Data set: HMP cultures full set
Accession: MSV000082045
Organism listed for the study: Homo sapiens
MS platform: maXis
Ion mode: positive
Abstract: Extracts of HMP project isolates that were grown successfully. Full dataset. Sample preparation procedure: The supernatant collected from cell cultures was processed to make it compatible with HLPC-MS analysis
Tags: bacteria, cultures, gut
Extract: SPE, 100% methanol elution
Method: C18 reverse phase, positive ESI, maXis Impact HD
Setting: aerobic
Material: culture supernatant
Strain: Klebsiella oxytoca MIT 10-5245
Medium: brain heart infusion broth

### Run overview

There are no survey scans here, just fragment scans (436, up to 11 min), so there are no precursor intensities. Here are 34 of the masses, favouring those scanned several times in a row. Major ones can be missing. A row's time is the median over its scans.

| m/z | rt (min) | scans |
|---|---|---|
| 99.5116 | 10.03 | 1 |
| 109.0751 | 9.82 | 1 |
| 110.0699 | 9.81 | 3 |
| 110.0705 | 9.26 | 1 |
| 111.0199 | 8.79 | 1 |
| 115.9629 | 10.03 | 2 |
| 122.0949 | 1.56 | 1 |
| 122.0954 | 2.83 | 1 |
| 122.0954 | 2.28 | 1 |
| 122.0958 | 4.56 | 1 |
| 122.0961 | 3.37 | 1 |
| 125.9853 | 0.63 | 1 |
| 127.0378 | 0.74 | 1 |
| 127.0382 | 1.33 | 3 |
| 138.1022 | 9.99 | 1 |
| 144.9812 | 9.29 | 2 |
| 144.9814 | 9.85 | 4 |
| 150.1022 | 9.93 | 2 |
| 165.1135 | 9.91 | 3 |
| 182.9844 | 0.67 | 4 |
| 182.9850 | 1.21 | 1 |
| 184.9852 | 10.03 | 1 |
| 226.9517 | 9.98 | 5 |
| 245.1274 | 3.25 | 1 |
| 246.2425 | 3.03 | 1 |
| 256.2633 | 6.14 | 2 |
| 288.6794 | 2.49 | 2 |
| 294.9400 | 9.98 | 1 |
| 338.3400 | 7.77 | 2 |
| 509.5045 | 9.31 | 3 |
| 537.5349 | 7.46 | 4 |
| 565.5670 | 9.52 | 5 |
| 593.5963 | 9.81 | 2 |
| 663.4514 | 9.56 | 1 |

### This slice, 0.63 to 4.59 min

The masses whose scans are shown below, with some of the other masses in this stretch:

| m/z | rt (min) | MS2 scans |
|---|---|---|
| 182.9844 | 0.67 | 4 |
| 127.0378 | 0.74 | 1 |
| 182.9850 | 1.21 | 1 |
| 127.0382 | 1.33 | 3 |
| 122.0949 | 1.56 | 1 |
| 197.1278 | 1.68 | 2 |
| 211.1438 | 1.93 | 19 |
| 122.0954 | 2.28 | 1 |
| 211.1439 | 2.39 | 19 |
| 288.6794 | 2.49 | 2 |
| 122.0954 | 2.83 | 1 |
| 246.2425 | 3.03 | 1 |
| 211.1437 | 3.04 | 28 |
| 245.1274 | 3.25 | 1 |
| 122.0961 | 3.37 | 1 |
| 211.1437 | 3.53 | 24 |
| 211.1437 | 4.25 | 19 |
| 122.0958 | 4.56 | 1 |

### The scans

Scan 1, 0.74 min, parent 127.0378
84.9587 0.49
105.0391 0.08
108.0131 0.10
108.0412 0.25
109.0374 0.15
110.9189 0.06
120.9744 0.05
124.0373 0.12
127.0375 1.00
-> Best ion formula, uncertain: C6H7O3+. This scan alone may not settle the call. Much of the strong signal is not assigned to this ion.

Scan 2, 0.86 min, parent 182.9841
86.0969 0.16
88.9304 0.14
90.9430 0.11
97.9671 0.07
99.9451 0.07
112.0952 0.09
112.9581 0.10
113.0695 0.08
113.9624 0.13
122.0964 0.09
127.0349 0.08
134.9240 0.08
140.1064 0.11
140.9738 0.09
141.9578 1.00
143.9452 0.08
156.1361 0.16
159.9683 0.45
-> Reads as inorganic or metal-containing ion. This scan alone may not settle the call.

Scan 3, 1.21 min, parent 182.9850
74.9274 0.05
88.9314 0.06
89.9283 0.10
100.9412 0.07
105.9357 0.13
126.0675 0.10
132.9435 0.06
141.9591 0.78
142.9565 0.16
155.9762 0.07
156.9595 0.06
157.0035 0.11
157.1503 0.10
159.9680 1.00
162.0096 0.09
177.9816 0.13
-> Reads as inorganic or metal-containing ion.

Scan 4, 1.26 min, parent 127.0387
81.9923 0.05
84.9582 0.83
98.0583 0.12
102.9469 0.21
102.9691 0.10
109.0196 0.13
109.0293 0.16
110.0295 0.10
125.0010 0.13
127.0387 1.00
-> Best ion formula, uncertain: C6H7O3+. Much of the strong signal is not assigned to this ion.

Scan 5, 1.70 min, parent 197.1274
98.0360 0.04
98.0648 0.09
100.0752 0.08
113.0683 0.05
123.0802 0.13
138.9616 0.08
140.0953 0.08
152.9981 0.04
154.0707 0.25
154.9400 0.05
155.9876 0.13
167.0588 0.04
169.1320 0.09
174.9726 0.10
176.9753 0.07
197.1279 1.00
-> Best ion formula, uncertain: C10H17N2O2+. This scan alone may not settle the call.

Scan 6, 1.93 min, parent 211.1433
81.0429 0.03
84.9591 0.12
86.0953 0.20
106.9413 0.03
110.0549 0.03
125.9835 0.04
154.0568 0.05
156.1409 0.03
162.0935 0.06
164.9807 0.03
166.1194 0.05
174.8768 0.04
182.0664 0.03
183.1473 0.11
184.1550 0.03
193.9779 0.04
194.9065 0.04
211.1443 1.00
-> Likely formula C11H18N2O2 ([M+H]+, ion C11H19N2O2+).

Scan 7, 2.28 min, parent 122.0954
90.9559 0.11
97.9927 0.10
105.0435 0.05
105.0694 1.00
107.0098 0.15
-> Ion formula C8H12N+; adduct and structure open. This scan alone may not settle the call.
Assigned peaks:
- 105.0694: C8H9+ (loss of NH3)

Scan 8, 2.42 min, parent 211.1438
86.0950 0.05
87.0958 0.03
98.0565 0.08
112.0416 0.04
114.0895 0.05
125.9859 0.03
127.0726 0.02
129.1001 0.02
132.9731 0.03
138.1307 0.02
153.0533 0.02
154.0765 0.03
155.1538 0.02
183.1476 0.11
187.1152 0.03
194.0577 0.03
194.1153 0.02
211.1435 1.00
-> [M+H]+ of C11H18N2O2; a weak lead is Cyclo(proline-leucine), CC(C)CC1NC(=O)C2CCCN2C1=O or something close to it.

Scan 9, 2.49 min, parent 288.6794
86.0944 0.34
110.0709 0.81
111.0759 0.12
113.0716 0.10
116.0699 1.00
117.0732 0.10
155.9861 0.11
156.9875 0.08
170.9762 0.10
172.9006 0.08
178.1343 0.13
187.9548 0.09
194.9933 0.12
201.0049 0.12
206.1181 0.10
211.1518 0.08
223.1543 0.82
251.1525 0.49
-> Unassigned.

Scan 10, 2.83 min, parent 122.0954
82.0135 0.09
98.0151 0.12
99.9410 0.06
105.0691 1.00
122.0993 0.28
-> Best ion formula, uncertain: C8H12N+. This scan alone may not settle the call.
Assigned peaks:
- 105.0691: C8H9+ (loss of NH3)

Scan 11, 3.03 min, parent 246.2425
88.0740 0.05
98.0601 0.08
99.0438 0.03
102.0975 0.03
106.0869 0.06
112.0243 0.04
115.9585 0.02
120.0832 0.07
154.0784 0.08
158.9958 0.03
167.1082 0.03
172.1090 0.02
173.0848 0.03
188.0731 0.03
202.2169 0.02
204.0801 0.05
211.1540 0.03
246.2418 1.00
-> Best ion formula, uncertain: C14H32NO2+.

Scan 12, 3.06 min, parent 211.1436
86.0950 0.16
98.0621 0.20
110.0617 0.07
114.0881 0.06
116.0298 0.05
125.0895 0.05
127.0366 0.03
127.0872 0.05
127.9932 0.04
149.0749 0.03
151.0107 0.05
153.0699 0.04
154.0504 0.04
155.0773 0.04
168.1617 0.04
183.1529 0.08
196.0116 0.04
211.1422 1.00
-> Best ion formula, uncertain: C11H19N2O2+.

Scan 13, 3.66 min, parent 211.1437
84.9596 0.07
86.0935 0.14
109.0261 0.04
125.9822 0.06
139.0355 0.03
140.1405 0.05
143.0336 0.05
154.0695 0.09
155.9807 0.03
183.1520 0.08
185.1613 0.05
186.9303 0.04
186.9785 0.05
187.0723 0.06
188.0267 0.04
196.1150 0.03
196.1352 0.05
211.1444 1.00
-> Likely formula C11H18N2O2 ([M+H]+, ion C11H19N2O2+).

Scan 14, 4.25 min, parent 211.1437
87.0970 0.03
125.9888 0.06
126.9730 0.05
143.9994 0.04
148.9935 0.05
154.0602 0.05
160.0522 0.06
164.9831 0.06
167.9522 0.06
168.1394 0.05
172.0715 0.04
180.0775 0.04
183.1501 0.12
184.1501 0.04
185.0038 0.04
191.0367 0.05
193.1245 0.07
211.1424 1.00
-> Best ion formula, uncertain: C11H19N2O2+.

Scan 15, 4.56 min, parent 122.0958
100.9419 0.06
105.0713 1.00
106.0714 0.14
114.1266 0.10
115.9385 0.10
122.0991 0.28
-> Ion formula C8H12N+; adduct and structure open. This scan alone may not settle the call.

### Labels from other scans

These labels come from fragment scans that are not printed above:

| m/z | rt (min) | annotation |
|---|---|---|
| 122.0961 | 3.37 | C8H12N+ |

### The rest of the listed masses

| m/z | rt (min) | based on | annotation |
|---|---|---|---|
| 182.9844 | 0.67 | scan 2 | probably an inorganic or metal-containing ion |
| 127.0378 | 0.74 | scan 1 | tentatively C6H7O3+ (the spectrum may be mixed) |
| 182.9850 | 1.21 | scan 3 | probably an inorganic or metal-containing ion |
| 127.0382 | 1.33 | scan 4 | tentatively C6H7O3+ (the spectrum may be mixed) |
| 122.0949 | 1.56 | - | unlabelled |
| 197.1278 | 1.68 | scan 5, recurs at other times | tentatively C10H17N2O2+ (perhaps background, or a peak's tail) |
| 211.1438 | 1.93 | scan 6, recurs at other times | probably C11H18N2O2 [M+H]+ (perhaps background, or a peak's tail) |
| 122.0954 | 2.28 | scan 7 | probably C8H12N+ |
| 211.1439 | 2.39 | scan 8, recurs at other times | tentatively Cyclo(proline-leucine) or an isomer, C11H18N2O2 [M+H]+ (perhaps background, or a peak's tail) |
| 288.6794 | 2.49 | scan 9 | unlabelled |
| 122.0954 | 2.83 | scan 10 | tentatively C8H12N+ |
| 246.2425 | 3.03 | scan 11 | tentatively C14H32NO2+ |
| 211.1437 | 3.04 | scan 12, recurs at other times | tentatively C11H19N2O2+ (perhaps background, or a peak's tail) |
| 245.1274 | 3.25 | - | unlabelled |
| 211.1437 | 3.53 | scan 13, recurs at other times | probably C11H18N2O2 [M+H]+ (perhaps background, or a peak's tail) |
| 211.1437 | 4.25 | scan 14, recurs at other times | tentatively C11H19N2O2+ (perhaps background, or a peak's tail) |
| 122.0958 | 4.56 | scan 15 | probably C8H12N+ |